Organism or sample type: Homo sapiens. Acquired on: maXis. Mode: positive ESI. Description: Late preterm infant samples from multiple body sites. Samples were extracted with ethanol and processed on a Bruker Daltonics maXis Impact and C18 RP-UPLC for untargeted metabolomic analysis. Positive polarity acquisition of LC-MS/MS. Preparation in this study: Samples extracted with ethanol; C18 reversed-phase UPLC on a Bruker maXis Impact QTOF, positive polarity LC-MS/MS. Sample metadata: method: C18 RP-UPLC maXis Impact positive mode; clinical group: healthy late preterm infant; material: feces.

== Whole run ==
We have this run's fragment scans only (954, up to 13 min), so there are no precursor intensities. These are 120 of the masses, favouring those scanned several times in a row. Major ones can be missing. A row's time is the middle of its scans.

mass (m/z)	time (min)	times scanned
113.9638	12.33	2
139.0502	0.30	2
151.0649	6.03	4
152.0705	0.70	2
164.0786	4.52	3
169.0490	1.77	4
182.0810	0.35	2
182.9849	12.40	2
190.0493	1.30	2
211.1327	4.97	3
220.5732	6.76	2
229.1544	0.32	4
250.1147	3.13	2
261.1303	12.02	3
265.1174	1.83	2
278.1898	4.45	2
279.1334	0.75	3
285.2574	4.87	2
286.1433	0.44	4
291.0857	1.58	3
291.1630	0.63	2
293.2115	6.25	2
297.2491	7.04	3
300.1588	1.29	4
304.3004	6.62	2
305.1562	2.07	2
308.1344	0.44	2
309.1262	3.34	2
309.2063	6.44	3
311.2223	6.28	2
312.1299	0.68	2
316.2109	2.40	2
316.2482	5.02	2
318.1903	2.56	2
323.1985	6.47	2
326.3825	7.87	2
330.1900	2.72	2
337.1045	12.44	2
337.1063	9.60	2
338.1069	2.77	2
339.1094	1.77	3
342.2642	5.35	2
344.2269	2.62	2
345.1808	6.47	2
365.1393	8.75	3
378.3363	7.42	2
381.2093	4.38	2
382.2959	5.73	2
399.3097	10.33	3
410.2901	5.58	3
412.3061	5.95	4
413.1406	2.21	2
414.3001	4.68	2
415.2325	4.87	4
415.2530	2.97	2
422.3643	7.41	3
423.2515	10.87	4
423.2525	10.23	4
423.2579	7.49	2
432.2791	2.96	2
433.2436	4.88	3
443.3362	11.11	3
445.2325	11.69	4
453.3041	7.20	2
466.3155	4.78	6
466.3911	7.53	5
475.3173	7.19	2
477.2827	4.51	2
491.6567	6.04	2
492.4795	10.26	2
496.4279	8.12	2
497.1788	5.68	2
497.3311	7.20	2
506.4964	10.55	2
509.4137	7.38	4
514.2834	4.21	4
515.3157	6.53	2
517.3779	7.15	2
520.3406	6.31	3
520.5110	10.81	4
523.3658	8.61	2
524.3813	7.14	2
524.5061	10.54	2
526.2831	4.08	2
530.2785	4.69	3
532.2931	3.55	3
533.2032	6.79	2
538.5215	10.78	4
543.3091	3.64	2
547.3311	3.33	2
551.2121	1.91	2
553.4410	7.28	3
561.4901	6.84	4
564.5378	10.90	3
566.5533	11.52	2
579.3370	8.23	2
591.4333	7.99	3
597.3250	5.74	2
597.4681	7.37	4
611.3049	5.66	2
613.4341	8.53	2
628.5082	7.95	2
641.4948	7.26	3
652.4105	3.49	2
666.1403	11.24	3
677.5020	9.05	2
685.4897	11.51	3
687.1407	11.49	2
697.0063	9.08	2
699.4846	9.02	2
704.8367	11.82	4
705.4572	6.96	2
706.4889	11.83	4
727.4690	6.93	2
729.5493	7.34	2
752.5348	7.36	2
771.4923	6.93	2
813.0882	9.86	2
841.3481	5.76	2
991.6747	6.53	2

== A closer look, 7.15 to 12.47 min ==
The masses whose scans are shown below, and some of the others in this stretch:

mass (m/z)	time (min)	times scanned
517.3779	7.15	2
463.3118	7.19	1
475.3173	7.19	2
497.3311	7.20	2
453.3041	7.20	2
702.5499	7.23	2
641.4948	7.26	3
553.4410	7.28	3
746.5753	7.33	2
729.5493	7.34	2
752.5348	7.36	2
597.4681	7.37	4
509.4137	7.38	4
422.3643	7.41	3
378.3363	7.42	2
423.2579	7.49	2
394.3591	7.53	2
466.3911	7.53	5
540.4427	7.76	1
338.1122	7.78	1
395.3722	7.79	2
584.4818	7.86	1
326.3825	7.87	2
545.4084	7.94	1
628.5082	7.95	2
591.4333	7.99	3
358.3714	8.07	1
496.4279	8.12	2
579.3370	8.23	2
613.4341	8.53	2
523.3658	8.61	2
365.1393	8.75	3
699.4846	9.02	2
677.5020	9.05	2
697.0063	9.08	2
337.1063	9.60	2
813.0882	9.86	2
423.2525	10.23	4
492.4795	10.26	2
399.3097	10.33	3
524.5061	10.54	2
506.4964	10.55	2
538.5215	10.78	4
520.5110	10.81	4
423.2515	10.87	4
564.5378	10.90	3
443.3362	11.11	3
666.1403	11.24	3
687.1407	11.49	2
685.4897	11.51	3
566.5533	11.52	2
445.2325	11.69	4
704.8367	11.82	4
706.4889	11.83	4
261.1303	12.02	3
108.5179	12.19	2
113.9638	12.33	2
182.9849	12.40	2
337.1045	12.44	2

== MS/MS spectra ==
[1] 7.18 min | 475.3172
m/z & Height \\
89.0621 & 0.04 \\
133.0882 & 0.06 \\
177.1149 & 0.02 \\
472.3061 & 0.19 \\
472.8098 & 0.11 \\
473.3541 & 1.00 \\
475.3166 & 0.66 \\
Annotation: Best ion formula, uncertain: C27H43N2O5+. This spectrum alone may not be enough to confirm it. Much of the strong signal is not assigned to this ion.

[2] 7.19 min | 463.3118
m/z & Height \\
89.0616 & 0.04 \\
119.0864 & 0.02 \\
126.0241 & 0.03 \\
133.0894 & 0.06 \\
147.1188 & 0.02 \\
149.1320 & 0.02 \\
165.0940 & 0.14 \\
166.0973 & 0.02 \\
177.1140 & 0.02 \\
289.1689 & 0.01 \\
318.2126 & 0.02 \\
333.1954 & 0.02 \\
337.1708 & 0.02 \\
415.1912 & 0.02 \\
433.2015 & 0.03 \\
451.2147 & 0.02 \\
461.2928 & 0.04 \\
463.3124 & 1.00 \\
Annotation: Best ion formula, uncertain: C24H44N2NaO5+. Another ion of the same compound would help confirm this.

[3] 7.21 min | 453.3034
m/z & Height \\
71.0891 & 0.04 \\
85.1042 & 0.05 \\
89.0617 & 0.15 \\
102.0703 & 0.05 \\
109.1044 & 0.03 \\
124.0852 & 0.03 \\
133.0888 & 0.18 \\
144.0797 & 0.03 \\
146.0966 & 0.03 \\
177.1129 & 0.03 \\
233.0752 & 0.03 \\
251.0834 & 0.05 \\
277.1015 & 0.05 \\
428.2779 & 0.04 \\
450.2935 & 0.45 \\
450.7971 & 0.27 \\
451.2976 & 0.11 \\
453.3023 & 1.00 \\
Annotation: Best ion formula, uncertain: C22H45O9+. This spectrum alone may not be enough to confirm it. Much of the strong signal is not assigned to this ion.

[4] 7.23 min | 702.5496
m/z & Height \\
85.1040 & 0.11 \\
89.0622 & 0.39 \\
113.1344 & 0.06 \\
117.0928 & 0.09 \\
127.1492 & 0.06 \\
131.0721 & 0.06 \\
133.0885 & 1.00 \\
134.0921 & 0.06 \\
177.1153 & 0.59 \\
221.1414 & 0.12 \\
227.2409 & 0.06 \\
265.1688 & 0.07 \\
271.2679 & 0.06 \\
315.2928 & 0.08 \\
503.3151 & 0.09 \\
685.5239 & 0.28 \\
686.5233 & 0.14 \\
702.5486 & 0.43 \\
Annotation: Mass differences fit NH3 to 685.5239. Fragments with one fitting formula: 127.1492 C9H19+. No confident formula. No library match.

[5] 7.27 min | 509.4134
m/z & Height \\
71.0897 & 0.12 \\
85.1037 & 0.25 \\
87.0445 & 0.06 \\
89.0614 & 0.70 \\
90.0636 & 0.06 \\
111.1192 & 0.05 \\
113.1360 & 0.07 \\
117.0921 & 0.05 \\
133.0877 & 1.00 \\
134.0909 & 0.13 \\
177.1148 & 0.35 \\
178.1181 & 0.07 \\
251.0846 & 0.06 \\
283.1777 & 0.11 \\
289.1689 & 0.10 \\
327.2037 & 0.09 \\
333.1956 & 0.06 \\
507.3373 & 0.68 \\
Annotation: Fragments with one fitting formula: 117.0921 C6H13O2+, 87.0445 C4H7O2+. No confident formula. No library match.

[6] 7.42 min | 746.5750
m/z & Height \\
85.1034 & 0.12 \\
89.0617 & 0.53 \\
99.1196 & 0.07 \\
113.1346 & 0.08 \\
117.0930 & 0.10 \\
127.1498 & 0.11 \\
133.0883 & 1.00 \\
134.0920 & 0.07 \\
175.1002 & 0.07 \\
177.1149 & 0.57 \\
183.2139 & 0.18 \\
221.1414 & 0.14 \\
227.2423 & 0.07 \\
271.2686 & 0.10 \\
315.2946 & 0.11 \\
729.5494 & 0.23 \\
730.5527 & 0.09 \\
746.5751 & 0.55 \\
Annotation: Mass differences fit NH3 to 729.5494. No confident formula. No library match.

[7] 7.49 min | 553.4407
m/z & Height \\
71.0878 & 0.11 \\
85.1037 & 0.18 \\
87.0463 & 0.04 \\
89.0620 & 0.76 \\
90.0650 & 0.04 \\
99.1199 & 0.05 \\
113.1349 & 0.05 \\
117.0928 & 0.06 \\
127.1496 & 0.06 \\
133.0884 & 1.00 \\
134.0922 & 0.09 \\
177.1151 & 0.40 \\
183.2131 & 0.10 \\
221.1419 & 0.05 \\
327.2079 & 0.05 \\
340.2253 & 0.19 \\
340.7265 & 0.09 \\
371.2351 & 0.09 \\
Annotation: Best ion formula, uncertain: C28H61N2O8+. Another ion of the same compound would help confirm this. Estimated probability 0.70.

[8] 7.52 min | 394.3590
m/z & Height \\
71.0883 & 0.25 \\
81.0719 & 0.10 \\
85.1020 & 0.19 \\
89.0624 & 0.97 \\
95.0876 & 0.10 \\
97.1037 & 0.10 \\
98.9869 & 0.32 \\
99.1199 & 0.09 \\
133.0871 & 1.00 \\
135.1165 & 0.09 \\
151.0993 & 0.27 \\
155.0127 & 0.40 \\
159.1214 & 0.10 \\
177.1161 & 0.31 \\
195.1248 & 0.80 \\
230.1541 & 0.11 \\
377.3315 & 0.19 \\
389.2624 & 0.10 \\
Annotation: Mass differences fit NH3 to 377.3315. Fragments with one fitting formula: 135.1165 C10H15+, 85.1020 C6H13+. No confident formula. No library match.

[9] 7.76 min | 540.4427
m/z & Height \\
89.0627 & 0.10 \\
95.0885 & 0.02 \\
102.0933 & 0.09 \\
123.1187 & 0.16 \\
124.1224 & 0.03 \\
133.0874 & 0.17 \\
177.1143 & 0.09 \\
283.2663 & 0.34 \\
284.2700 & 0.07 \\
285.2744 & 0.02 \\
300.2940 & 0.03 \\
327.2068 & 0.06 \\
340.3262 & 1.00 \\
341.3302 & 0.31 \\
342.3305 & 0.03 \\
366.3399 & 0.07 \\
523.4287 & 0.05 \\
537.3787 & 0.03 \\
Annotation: Best ion formula, uncertain: C28H62NO8+. This scan alone may not settle the call.

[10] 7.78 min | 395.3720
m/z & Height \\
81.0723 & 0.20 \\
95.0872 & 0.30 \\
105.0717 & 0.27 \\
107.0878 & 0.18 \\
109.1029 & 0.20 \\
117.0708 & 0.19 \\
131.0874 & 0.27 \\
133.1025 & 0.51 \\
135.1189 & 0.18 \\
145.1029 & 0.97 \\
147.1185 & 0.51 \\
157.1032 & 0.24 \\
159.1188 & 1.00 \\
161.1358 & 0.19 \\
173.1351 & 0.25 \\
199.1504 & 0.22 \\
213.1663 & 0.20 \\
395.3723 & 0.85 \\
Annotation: Fragments with one fitting formula: 133.1025 C10H13+, 117.0708 C9H9+. No confident formula. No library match.

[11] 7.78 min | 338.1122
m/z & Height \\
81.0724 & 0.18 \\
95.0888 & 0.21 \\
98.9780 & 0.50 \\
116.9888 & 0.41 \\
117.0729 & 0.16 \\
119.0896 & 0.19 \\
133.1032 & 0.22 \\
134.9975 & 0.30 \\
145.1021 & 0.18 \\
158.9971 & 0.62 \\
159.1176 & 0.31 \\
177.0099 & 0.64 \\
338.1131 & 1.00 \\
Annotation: Fragments with one fitting formula: 159.1176 C12H15+, 145.1021 C11H13+. No confident formula. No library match.

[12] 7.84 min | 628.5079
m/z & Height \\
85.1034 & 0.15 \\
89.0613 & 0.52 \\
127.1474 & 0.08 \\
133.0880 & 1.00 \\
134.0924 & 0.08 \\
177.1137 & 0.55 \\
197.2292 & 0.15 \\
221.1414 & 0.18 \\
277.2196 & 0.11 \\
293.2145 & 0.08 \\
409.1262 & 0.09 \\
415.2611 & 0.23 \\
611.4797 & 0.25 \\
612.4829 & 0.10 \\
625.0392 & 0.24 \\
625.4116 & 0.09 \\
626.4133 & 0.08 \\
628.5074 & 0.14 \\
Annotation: Mass differences fit NH3 to 611.4797. Fragments with one fitting formula: 127.1474 C9H19+. No confident formula. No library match.

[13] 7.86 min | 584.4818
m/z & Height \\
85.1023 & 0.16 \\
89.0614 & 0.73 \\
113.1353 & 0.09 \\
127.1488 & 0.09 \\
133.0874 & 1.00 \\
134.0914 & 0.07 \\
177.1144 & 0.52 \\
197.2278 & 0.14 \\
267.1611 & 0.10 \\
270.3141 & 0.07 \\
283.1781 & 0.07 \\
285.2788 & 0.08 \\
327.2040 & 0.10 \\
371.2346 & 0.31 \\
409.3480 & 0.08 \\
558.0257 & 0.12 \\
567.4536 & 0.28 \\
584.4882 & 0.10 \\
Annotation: Mass differences fit NH3 to 567.4536. Fragments with one fitting formula: 127.1488 C9H19+, 85.1023 C6H13+. No confident formula. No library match.

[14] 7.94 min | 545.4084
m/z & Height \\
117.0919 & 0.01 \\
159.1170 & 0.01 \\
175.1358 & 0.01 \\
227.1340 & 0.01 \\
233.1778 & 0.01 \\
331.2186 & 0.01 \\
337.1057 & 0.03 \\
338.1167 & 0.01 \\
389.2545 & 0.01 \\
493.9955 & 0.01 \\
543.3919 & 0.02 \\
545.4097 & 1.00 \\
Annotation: Fragments with one fitting formula: 159.1170 C12H15+, 117.0919 C6H13O2+. No confident formula. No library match.

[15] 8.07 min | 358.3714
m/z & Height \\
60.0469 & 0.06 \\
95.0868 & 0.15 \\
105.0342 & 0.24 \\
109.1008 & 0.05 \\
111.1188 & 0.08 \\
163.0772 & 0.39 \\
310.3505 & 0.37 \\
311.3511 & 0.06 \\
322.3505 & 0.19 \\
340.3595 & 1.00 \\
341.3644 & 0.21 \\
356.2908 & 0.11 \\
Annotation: Mass differences fit H2O to 340.3595, 2 H2O to 322.3505. Fragments with one fitting formula: 109.1008 C8H13+, 95.0868 C7H11+. No confident formula. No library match.

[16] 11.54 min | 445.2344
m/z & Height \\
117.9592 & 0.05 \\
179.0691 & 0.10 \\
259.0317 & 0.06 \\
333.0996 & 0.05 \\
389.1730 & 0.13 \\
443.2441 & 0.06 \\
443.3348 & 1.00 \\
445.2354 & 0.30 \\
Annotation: Best ion formula, uncertain: C20H39NaO7P+. Another ion of the same compound would help confirm this. Much of the strong signal is not assigned to this ion.

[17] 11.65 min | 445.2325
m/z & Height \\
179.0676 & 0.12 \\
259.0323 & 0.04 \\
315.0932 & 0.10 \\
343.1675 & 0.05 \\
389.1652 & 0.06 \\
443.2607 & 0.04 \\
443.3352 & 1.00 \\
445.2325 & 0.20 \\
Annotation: Best ion formula, uncertain: C20H39NaO7P+. Another ion of the same compound would help confirm this. Much of the strong signal is not assigned to this ion.

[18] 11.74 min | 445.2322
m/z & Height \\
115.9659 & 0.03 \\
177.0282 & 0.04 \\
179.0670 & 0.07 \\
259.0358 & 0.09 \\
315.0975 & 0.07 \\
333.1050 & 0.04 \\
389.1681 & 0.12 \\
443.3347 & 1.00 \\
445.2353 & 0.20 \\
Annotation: Best ion formula, uncertain: C20H39NaO7P+. Much of the strong signal is not assigned to this ion.

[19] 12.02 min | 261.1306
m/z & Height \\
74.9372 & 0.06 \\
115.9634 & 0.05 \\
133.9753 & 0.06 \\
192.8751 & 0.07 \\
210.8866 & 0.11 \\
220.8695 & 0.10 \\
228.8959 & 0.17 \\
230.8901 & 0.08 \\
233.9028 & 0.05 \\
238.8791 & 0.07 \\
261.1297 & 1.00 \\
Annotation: Reads as inorganic or metal-containing ion. This scan alone may not settle the call. Estimated probability 0.78.

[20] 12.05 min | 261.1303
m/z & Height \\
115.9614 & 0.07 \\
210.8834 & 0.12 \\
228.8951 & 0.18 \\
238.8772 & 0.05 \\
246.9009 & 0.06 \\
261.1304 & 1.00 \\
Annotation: Reads as inorganic or metal-containing ion. This scan alone may not settle the call. Estimated probability 0.77.

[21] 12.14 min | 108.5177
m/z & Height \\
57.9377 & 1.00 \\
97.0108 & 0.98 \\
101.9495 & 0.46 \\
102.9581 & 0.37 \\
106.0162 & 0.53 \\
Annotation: Reads as inorganic or metal-containing ion. This scan alone may not settle the call. Estimated probability 0.75.

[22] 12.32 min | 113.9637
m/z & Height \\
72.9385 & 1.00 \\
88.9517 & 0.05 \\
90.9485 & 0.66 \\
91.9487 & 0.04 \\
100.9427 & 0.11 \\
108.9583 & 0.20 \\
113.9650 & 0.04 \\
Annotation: Reads as iron adduct ion (FeC2H4NO+). Estimated probability 0.97.

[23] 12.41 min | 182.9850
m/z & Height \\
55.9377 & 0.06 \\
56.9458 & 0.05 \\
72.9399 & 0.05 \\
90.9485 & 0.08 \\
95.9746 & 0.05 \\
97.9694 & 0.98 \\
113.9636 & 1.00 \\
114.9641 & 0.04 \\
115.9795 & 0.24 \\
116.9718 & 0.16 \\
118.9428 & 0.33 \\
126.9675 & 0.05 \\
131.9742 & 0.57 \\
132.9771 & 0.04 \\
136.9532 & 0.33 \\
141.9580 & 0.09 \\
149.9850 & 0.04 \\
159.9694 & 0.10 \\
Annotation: Reads as inorganic or metal-containing ion. Estimated probability 0.80.

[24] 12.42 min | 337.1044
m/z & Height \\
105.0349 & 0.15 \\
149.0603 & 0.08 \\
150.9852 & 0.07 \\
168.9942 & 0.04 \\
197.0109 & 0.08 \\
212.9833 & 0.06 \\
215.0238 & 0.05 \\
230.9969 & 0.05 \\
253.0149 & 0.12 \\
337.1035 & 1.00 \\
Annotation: Best ion formula, uncertain: C18H18NaO5+. This scan alone may not settle the call.

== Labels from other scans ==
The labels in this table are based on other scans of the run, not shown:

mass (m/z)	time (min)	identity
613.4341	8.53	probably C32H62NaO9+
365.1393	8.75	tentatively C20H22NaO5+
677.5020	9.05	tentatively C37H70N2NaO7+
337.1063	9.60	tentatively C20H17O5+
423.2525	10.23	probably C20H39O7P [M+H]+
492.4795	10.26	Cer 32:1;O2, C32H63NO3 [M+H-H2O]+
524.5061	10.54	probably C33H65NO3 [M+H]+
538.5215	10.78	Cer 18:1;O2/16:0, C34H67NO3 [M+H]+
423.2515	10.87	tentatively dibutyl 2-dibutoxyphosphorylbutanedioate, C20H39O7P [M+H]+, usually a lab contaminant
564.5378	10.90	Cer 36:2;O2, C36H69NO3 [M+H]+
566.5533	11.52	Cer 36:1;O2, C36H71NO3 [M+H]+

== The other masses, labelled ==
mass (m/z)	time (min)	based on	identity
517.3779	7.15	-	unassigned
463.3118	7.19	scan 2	tentatively C24H44N2NaO5+
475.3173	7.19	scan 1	tentatively C27H43N2O5+ (the spectrum may be mixed)
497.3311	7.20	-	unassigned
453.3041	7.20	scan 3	tentatively C22H45O9+ (the spectrum may be mixed)
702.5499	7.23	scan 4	unassigned
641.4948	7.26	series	probably an ethoxylated polymer, in a series 44.026 Da apart in neutral mass
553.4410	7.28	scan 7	tentatively C28H61N2O8+
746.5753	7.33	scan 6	unassigned
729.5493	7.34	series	probably an ethoxylated polymer, in a series 44.026 Da apart in neutral mass
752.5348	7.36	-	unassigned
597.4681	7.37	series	probably an ethoxylated polymer, in a series 44.026 Da apart in neutral mass
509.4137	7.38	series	probably an ethoxylated polymer, in a series 44.026 Da apart in neutral mass
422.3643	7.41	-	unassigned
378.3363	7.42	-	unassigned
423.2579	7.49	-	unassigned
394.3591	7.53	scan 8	unassigned
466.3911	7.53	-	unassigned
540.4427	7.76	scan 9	tentatively C28H62NO8+
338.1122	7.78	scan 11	unassigned
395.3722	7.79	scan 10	unassigned
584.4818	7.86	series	probably an ethoxylated polymer, in a series 44.026 Da apart in neutral mass
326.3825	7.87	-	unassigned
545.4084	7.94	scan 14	unassigned
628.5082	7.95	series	probably an ethoxylated polymer, in a series 44.026 Da apart in neutral mass
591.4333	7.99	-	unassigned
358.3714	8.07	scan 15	unassigned
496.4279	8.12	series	probably an ethoxylated polymer, in a series 44.026 Da apart in neutral mass
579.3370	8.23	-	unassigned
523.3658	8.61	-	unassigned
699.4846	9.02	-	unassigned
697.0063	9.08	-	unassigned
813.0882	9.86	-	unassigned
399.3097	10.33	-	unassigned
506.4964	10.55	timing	probably [M+H-H2O]+ of the molecule that gives 524.5061 (C33H65NO3)
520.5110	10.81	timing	probably [M+H-H2O]+ of the molecule that gives 538.5215 (Cer 18:1;O2/16:0)
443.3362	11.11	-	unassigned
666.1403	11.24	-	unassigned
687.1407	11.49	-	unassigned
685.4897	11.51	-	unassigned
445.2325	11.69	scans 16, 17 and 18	tentatively C20H39NaO7P+ (the spectrum may be mixed)
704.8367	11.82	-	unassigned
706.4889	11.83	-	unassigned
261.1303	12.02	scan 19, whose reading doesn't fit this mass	unassigned
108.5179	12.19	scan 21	probably an inorganic or metal-containing ion
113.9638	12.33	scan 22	probably an iron adduct ion
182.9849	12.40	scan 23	probably an inorganic or metal-containing ion
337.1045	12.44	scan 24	tentatively C18H18NaO5+

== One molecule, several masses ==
- At 10.54 min, 2 masses probably come from one molecule, C33H65NO3: 524.5061 [M+H]+ and 506.4964 [M+H-H2O]+.
- At 10.78 min, 2 masses probably come from one molecule, Cer 18:1;O2/16:0 (C34H67NO3): 538.5215 [M+H]+ and 520.5110 [M+H-H2O]+.